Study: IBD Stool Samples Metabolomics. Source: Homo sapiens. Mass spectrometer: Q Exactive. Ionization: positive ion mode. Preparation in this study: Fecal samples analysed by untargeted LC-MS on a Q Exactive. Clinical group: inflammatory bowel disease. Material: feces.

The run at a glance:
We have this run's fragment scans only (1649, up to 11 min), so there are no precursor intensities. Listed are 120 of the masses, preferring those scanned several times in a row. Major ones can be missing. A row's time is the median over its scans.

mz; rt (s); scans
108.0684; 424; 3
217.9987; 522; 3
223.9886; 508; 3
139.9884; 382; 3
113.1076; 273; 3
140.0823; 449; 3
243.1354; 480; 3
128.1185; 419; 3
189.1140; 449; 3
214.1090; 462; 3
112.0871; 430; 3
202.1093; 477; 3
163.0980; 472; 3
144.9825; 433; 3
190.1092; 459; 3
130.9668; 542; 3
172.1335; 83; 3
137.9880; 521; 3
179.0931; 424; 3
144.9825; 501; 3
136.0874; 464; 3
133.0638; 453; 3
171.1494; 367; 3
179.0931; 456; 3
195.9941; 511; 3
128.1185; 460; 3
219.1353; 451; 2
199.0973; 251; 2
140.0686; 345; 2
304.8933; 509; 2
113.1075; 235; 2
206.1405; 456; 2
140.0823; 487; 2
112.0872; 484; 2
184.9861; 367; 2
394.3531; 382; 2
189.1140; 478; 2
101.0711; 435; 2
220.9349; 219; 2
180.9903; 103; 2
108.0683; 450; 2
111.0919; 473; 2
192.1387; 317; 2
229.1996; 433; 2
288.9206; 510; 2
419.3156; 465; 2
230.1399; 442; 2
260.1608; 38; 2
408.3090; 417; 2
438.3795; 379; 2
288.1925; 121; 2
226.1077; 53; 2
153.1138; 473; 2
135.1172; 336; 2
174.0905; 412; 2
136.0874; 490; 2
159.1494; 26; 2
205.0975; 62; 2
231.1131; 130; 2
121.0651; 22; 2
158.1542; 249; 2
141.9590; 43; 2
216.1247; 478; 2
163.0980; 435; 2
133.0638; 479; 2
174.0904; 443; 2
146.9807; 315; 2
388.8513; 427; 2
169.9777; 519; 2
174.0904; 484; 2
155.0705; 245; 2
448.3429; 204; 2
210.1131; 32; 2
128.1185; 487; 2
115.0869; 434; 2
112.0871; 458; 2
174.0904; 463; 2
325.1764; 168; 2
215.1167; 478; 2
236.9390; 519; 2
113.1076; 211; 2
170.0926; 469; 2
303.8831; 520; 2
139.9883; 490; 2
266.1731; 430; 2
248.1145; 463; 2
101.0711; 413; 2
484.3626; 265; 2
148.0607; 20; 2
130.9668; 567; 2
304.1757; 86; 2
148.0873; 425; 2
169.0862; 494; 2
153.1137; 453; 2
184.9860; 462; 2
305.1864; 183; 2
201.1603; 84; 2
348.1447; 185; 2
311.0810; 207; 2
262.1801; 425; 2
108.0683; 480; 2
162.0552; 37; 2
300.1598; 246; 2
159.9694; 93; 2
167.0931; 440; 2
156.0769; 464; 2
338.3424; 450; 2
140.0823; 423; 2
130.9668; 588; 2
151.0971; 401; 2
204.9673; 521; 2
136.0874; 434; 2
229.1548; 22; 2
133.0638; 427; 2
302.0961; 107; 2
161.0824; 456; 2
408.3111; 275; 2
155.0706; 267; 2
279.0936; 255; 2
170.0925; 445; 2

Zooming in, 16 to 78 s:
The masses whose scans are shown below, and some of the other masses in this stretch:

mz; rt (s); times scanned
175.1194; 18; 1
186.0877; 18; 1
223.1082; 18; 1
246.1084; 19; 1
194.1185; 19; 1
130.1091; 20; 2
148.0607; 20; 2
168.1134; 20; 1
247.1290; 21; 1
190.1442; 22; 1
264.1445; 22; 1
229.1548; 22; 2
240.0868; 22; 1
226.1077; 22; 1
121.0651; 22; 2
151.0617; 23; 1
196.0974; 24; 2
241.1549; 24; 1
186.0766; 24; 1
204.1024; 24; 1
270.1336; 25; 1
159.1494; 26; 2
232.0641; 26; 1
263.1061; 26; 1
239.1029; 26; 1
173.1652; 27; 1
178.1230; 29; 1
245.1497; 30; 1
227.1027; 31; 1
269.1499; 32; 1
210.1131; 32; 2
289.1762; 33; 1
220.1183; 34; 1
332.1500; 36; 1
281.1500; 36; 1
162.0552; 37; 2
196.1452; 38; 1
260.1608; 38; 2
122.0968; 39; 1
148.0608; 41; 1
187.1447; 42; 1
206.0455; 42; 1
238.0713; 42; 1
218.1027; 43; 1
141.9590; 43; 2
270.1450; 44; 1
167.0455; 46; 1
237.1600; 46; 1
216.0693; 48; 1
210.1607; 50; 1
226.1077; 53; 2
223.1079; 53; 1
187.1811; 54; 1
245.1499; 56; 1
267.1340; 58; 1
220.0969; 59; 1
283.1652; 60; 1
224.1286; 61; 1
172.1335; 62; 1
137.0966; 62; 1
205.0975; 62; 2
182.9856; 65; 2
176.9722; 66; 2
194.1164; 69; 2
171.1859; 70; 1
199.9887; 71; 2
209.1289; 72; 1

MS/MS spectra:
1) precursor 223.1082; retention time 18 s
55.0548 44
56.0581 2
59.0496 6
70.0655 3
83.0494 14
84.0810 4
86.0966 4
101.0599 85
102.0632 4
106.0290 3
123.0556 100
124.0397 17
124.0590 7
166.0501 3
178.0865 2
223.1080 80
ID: Tentatively 5-(3-carbamoylpyridin-1-ium-1-yl)pentanoic acid, NC(=O)c1ccc[n+](CCCCC(=O)O)c1 (C11H15N2O3, [M]+).
Peaks: 55.0548 = C4H7+ | 59.0496 = C3H7O+ | 83.0494 = C5H7O+ | 101.0599 = C5H9O2+ | 123.0556 = C6H7N2O+ | 124.0397 = C6H6NO2+ loss of C5H9NO | 223.1080 = C11H15N2O3+ (precursor)
Candidates for C11H15N2O3 [M]+, with the chance of each: 5-(3-carbamoylpyridin-1-ium-1-yl)pentanoic acid, NC(=O)c1ccc[n+](CCCCC(=O)O)c1 (53%) | 5-(4-carbamoylpyridin-1-ium-1-yl)pentanoic acid, NC(=O)c1cc[n+](CCCCC(=O)O)cc1 (12%) | none of these (35%)

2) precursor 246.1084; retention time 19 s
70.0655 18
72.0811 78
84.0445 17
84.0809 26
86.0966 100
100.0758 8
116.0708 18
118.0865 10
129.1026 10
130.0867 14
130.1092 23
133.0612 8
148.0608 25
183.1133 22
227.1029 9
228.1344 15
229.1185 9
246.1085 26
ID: The ion is C9H16N3O5+. A better scan would help confirm this.
Peaks: 70.0655 = C4H8N+ | 72.0811 = C4H10N+ | 84.0445 = C4H6NO+ | 84.0809 = C5H10N+ | 86.0966 = C5H12N+ | 100.0758 = C5H10NO+ | 116.0708 = C5H10NO2+ | 118.0865 = C5H12NO2+ | 129.1026 = C6H13N2O+ | 130.0867 = C6H12NO2+ | 133.0612 = C4H9N2O3+ | 148.0608 = C5H10NO4+ loss of C4H6N2O | 246.1085 = C9H16N3O5+ (precursor)

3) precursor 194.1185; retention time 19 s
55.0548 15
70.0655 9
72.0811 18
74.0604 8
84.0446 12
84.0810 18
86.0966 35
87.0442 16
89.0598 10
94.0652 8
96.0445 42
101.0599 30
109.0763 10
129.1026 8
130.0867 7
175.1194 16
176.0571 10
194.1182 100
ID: C11H16NO2+; most likely C11H15NO2 as [M+H]+. No structure assigned.
Peaks: 55.0548 = C4H7+ | 70.0655 = C4H8N+ | 72.0811 = C4H10N+ | 74.0604 = C3H8NO+ | 84.0446 = C4H6NO+ | 84.0810 = C5H10N+ | 86.0966 = C5H12N+ | 87.0442 = C4H7O2+ | 94.0652 = C6H8N+ | 96.0445 = C5H6NO+ loss of C6H10O | 101.0599 = C5H9O2+ loss of C6H7N | 130.0867 = C6H12NO2+ loss of C5H4 | 194.1182 = C11H16NO2+ (precursor)

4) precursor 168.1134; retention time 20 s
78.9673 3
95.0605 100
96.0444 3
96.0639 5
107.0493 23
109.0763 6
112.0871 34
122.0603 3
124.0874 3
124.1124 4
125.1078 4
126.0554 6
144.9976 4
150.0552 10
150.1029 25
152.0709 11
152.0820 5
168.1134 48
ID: C8H13N3O, [M+H]+, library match (level 2). SMILES CCC(=O)NCCc1c[nH]cn1.
Peaks: 95.0605 = C5H7N2+ from *CCc1c[nH]cn1 | 96.0444 = C5H6NO+ loss of C3H8N2 | 107.0493 = C7H7O+ loss of CH7N3 | 109.0763 = C6H9N2+ loss of C2H5NO | 112.0871 = C5H10N3+ from *NCCc1c[nH]cn1 | 122.0603 = C7H8NO+ loss of CH6N2 | 150.1029 = C8H12N3+ loss of H2O | 168.1134 = C8H14N3O+ (precursor)

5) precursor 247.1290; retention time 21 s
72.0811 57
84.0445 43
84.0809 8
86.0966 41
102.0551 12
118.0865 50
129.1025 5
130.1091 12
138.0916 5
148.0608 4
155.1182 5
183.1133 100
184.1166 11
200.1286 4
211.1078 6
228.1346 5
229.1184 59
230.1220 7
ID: [M+H]+ of C10H18N2O5; a weak lead is H-glu-val-oh, CC(C)C(NC(=O)C(N)CCC(=O)O)C(=O)O or something close to it. Likely class: Carboxylic acids and derivatives.
Peaks: 72.0811 = C4H10N+ | 84.0445 = C4H6NO+ | 84.0809 = C5H10N+ | 86.0966 = C5H12N+ | 102.0551 = C4H8NO2+ | 118.0865 = C5H12NO2+ | 129.1025 = C6H13N2O+ | 138.0916 = C8H12NO+ | 155.1182 = C8H15N2O+ loss of C2H4O4 | 183.1133 = C9H15N2O2+ loss of CH2O2 + H2O | 211.1078 = C10H15N2O3+ loss of 2 H2O | 229.1184 = C10H17N2O4+ loss of H2O

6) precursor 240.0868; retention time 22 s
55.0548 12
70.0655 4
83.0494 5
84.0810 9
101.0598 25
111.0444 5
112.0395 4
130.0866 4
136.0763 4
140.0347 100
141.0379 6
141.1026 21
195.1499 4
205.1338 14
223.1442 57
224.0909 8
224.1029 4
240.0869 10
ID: C11H14NO5+; most likely C11H13NO5 as [M+H]+. No structure assigned.
Peaks: 55.0548 = C4H7+ | 83.0494 = C5H7O+ | 84.0810 = C5H10N+ | 101.0598 = C5H9O2+ | 111.0444 = C6H7O2+ | 140.0347 = C6H6NO3+ | 240.0869 = C11H14NO5+ (precursor)

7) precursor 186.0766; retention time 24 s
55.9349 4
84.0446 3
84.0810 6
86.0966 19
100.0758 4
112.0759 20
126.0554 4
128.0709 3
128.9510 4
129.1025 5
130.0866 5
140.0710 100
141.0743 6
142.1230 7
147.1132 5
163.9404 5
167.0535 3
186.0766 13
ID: The ion is C8H12NO4+.
Peaks: 84.0810 = C5H10N+ | 86.0966 = C5H12N+ loss of C3O4 | 100.0758 = C5H10NO+ loss of C3H2O3 | 112.0759 = C6H10NO+ loss of C2H2O3 | 130.0866 = C6H12NO2+ loss of C2O2 | 140.0710 = C7H10NO2+ loss of CH2O2 | 186.0766 = C8H12NO4+ (precursor)
Candidates for C8H11NO4 [M+H]+, with the chance of each: 1-(2-oxopropanoyl)pyrrolidine-2-carboxylic acid, CC(=O)C(=O)N1CCCC1C(=O)O (23%) | none of these (77%)

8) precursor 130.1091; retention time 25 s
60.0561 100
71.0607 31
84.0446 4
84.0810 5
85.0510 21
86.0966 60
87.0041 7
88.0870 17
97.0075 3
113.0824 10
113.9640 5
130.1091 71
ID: C4H12N5+; most likely C4H11N5 as [M+H]+. No structure assigned. Likely class: Organonitrogen compounds.
Peaks: 71.0607 = C3H7N2+ loss of CH5N3 | 88.0870 = C3H10N3+ loss of CH2N2 | 113.0824 = C4H9N4+ loss of NH3 | 130.1091 = C4H12N5+ (precursor)

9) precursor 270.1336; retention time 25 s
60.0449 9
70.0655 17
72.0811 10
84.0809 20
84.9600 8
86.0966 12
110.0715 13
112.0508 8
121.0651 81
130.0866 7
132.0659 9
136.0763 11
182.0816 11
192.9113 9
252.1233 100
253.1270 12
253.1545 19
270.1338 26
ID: C13H20NO5+; most likely C13H19NO5 as [M+H]+. No structure assigned. Likely class: Phenols. A better scan would help confirm this.
Peaks: 60.0449 = C2H6NO+ | 70.0655 = C4H8N+ | 72.0811 = C4H10N+ | 84.0809 = C5H10N+ | 86.0966 = C5H12N+ | 121.0651 = C8H9O+ | 130.0866 = C6H12NO2+ | 132.0659 = C5H10NO3+ | 136.0763 = C8H10NO+ | 182.0816 = C9H12NO3+ loss of C4H8O2 | 252.1233 = C13H18NO4+ loss of H2O | 270.1338 = C13H20NO5+ (precursor)

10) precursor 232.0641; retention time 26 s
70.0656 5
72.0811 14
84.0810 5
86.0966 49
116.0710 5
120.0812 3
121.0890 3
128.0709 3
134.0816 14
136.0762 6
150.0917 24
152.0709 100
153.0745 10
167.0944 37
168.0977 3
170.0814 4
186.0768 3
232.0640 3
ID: Formula only (level 4): C9H13NO4S, [M+H]+.
Peaks: 70.0656 = C4H8N+ | 72.0811 = C4H10N+ | 84.0810 = C5H10N+ | 86.0966 = C5H12N+ | 116.0710 = C5H10NO2+ | 134.0816 = C5H12NO3+ loss of C4H2OS | 136.0762 = C8H10NO+ loss of CH4O3S | 150.0917 = C9H12NO+ loss of H2O3S | 152.0709 = C8H10NO2+ loss of CH4O2S | 167.0944 = C9H13NO2+• | 170.0814 = C8H12NO3+ loss of CH2OS | 232.0640 = C9H14NO4S+ (precursor)

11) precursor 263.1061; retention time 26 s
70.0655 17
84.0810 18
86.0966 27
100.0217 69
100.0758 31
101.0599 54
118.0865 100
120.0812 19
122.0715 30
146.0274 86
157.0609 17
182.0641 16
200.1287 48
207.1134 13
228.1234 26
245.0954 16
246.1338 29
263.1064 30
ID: Level 4: C10H18N2O4S | [M+H]+.
Peaks: 70.0655 = C4H8N+ | 84.0810 = C5H10N+ | 86.0966 = C5H12N+ | 100.0217 = C4H6NS+ | 100.0758 = C5H10NO+ | 101.0599 = C5H9O2+ | 118.0865 = C5H12NO2+ | 120.0812 = C8H10N+ | 146.0274 = C5H8NO2S+ | 157.0609 = C6H9N2O3+ | 182.0641 = C9H12NOS+ | 200.1287 = C10H18NO3+ loss of HNOS | 245.0954 = C10H17N2O3S+ loss of H2O | 263.1064 = C10H19N2O4S+ (precursor)

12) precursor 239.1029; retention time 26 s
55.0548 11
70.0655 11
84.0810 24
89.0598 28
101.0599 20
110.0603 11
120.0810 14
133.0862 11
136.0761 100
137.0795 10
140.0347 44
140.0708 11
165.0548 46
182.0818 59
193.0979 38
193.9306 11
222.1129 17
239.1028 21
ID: [M+H]+ of C11H14N2O4; a weak lead is Gly-Tyr, NCC(=O)NC(Cc1ccc(O)cc1)C(=O)O or something close to it. Likely class: Carboxylic acids and derivatives.
Peaks: 55.0548 = C4H7+ | 70.0655 = C4H8N+ | 84.0810 = C5H10N+ | 89.0598 = C4H9O2+ | 101.0599 = C5H9O2+ | 110.0603 = C6H8NO+ | 120.0810 = C8H10N+ | 136.0761 = C8H10NO+ | 140.0347 = C6H6NO3+ loss of C5H9NO | 140.0708 = C7H10NO2+ loss of C4H5NO2 | 165.0548 = C9H9O3+ loss of C2H6N2O | 182.0818 = C9H12NO3+ loss of C2H3NO | 193.0979 = C10H13N2O2+ loss of CH2O2 | 239.1028 = C11H15N2O4+ (precursor)

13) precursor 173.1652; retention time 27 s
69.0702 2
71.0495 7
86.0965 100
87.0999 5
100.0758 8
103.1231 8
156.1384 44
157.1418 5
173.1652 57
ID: C9H21N2O+; most likely C9H20N2O as [M+H]+. No structure assigned. Likely class: Carboximidic acids and derivatives.
Peaks: 71.0495 = C4H7O+ | 86.0965 = C5H12N+ loss of C4H9NO | 100.0758 = C5H10NO+ loss of C4H11N | 103.1231 = C5H15N2+ loss of C4H6O | 156.1384 = C9H18NO+ loss of NH3 | 173.1652 = C9H21N2O+ (precursor)
Candidates for C9H20N2O [M+H]+, with the chance of each: N-(5-aminopentyl)butanamide, CCCC(=O)NCCCCCN (in silico) (11%) | N-(5-aminopentyl)-2-methylpropanamide, CC(C)C(=O)NCCCCCN (5%) | none of these (84%)

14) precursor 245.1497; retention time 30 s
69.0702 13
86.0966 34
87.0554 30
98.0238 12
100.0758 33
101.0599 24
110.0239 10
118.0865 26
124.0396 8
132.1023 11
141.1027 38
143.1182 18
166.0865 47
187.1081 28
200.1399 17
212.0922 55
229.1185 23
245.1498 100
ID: The ion is C11H21N2O4+. Likely class: Carboxylic acids and derivatives.
Peaks: 69.0702 = C5H9+ | 86.0966 = C5H12N+ | 87.0554 = C3H7N2O+ | 98.0238 = C4H4NO2+ | 100.0758 = C5H10NO+ | 101.0599 = C5H9O2+ | 110.0239 = C5H4NO2+ | 118.0865 = C5H12NO2+ | 124.0396 = C6H6NO2+ | 132.1023 = C6H14NO2+ | 141.1027 = C7H13N2O+ | 143.1182 = C7H15N2O+ | 166.0865 = C9H12NO2+ | 187.1081 = C8H15N2O3+ loss of C3H6O | 229.1185 = C10H17N2O4+ loss of CH4 | 245.1498 = C11H21N2O4+ (precursor)

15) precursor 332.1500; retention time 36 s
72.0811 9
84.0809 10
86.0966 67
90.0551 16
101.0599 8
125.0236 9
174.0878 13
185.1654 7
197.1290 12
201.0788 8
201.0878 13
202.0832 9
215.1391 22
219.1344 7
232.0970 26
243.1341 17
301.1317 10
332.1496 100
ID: Small ions: 174.0878 C6H12N3O3+, 125.0236 C6H5O3+, 101.0599 C5H9O2+, 90.0551 C3H8NO2+, 86.0966 C5H12N+, 84.0809 C5H10N+, 72.0811 C4H10N+. Often a marker: 86.0966 (leucine or isoleucine immonium); isomers are possible.

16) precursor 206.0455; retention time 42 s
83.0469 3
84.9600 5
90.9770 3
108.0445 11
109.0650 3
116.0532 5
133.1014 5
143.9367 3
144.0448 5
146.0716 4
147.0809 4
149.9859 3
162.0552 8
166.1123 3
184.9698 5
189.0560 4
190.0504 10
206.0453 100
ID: The ion is C10H8NO4+. A better scan would help confirm this.

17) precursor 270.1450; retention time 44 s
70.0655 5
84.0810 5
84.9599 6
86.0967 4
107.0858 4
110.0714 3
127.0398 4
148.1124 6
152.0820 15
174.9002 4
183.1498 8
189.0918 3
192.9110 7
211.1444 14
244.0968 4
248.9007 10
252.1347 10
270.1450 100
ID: Tentative composition C12H20N3O4+. A better scan would help confirm this.
Peaks: 70.0655 = C4H8N+ | 84.0810 = C5H10N+ | 86.0967 = C5H12N+ | 107.0858 = C8H11+ | 110.0714 = C5H8N3+ | 127.0398 = C6H7O3+ | 148.1124 = C10H14N+ | 152.0820 = C7H10N3O+ | 183.1498 = C10H19N2O+ loss of C2HNO3 | 211.1444 = C11H19N2O2+ loss of CHNO2 | 252.1347 = C12H18N3O3+ loss of H2O | 270.1450 = C12H20N3O4+ (precursor)

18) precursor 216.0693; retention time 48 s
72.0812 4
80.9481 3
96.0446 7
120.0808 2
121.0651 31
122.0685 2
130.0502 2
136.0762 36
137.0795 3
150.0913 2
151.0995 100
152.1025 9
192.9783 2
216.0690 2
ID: C9H14NO3S+; most likely C9H13NO3S as [M+H]+. No structure assigned.
Peaks: 96.0446 = C5H6NO+ | 121.0651 = C8H9O+ loss of CH5NO2S | 136.0762 = C8H10NO+ loss of CH4O2S | 151.0995 = C9H13NO+• | 216.0690 = C9H14NO3S+ (precursor)
Candidates for C9H13NO3S [M+H]+, with the chance of each: (4-methoxy-3,5-dimethyl-2-pyridinyl)methanesulfinic acid, COc1c(C)cnc(CS(=O)O)c1C (10%) | none of these (90%)

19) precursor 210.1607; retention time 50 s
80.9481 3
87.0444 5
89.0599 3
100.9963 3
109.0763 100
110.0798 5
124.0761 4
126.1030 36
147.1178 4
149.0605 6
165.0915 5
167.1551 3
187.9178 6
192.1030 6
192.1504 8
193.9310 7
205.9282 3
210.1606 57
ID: C11H20N3O+; most likely C11H19N3O as [M+H]+. No structure assigned. The call may need more than this one scan.
Peaks: 109.0763 = C6H9N2+ | 126.1030 = C6H12N3+ loss of C5H8O | 192.1504 = C11H18N3+ loss of H2O | 210.1606 = C11H20N3O+ (precursor)

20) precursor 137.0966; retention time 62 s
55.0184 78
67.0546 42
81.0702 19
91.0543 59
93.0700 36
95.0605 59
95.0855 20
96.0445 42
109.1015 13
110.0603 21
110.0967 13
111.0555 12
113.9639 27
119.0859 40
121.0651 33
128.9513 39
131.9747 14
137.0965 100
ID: Tentative composition C9H13O+. Possibly formed in the source.
Peaks: 55.0184 = C3H3O+ loss of C6H10 | 67.0546 = C5H7+ loss of C4H6O | 81.0702 = C6H9+ loss of C3H4O | 91.0543 = C7H7+ loss of C2H6O | 93.0700 = C7H9+ loss of C2H4O | 95.0855 = C7H11+ loss of C2H2O | 109.1015 = C8H13+ loss of CO | 119.0859 = C9H11+ loss of H2O | 121.0651 = C8H9O+ loss of CH4 | 137.0965 = C9H13O+ (precursor)

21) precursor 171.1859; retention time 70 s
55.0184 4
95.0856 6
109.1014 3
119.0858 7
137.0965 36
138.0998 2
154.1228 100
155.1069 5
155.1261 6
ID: The ion is C10H23N2+. A better scan would help confirm this. Much of the strong signal is not assigned to this ion.

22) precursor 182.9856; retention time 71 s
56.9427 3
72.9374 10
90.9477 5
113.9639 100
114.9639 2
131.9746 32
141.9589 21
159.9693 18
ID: Reads as inorganic or metal-containing ion.

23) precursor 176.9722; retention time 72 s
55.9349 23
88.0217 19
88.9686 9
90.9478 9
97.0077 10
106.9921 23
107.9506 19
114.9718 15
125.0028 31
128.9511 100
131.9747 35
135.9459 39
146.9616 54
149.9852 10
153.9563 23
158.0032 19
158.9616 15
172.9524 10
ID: Reads as inorganic or metal-containing ion.

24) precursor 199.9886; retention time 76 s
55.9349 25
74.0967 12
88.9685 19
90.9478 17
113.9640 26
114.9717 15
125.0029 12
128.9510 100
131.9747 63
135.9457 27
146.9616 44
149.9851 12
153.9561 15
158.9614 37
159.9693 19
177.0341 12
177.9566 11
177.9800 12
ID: Reads as inorganic or metal-containing ion.

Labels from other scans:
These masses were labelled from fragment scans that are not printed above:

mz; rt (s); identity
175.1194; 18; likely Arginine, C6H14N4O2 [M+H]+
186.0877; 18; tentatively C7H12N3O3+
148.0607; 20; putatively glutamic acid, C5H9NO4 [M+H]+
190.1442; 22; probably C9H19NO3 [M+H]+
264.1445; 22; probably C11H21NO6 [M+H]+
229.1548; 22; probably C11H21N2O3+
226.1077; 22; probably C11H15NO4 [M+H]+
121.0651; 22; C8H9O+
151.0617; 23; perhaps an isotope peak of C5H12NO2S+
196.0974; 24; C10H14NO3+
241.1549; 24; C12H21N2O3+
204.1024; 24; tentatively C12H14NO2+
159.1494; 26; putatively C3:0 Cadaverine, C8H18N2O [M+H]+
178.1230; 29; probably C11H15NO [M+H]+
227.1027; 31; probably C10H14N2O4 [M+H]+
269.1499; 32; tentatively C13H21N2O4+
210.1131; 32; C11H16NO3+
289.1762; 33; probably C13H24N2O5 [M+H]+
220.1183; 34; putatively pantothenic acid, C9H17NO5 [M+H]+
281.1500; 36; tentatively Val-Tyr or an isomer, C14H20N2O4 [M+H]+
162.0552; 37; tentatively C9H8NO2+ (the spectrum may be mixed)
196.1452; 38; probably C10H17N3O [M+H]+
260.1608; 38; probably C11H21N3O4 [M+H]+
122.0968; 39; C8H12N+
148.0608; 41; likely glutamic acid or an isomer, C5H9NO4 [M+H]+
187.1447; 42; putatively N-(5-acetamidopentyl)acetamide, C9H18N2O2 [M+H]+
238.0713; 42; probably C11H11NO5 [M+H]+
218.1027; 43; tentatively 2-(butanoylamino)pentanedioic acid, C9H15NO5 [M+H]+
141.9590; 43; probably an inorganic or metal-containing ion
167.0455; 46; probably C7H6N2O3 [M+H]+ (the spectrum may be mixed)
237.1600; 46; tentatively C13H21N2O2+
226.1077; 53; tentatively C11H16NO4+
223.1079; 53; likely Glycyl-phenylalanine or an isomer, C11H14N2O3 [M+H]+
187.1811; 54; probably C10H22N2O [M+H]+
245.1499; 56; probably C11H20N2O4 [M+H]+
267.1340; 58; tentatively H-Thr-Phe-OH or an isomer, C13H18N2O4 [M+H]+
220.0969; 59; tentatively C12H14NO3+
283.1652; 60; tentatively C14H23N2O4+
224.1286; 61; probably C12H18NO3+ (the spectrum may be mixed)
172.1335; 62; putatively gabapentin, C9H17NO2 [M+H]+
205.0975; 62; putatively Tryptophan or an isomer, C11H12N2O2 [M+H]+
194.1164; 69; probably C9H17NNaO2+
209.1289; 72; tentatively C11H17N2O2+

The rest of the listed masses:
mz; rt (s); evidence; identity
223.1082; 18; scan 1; tentatively 5-(3-carbamoylpyridin-1-ium-1-yl)pentanoic acid, C11H15N2O3 [M]+
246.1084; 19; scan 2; probably C9H16N3O5+
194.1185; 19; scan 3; probably C11H15NO2 [M+H]+
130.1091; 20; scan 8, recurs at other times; probably C4H11N5 [M+H]+ (perhaps background, or a peak's tail)
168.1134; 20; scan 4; putatively CCC(=O)NCCc1c[nH]cn1, C8H13N3O [M+H]+
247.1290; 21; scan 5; tentatively H-glu-val-oh or an isomer, C10H18N2O5 [M+H]+
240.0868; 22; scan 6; probably C11H13NO5 [M+H]+
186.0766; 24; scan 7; C8H12NO4+
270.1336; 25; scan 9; probably C13H19NO5 [M+H]+
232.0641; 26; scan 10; probably C9H13NO4S [M+H]+
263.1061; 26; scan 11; probably C10H18N2O4S [M+H]+
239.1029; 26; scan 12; tentatively Gly-Tyr or an isomer, C11H14N2O4 [M+H]+
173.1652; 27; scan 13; probably C9H20N2O [M+H]+
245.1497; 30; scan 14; C11H21N2O4+
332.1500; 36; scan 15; unknown
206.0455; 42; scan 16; probably C10H8NO4+
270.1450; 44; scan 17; tentatively C12H20N3O4+
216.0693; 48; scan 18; probably C9H13NO3S [M+H]+
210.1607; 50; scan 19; probably C11H19N3O [M+H]+
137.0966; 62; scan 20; tentatively C9H13O+
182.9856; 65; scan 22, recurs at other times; probably an inorganic or metal-containing ion (perhaps background, or a peak's tail)
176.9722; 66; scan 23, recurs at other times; probably an inorganic or metal-containing ion (perhaps background, or a peak's tail)
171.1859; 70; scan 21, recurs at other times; probably C10H23N2+ (the spectrum may be mixed) (perhaps background, or a peak's tail)
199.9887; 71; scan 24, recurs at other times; probably an inorganic or metal-containing ion (perhaps background, or a peak's tail)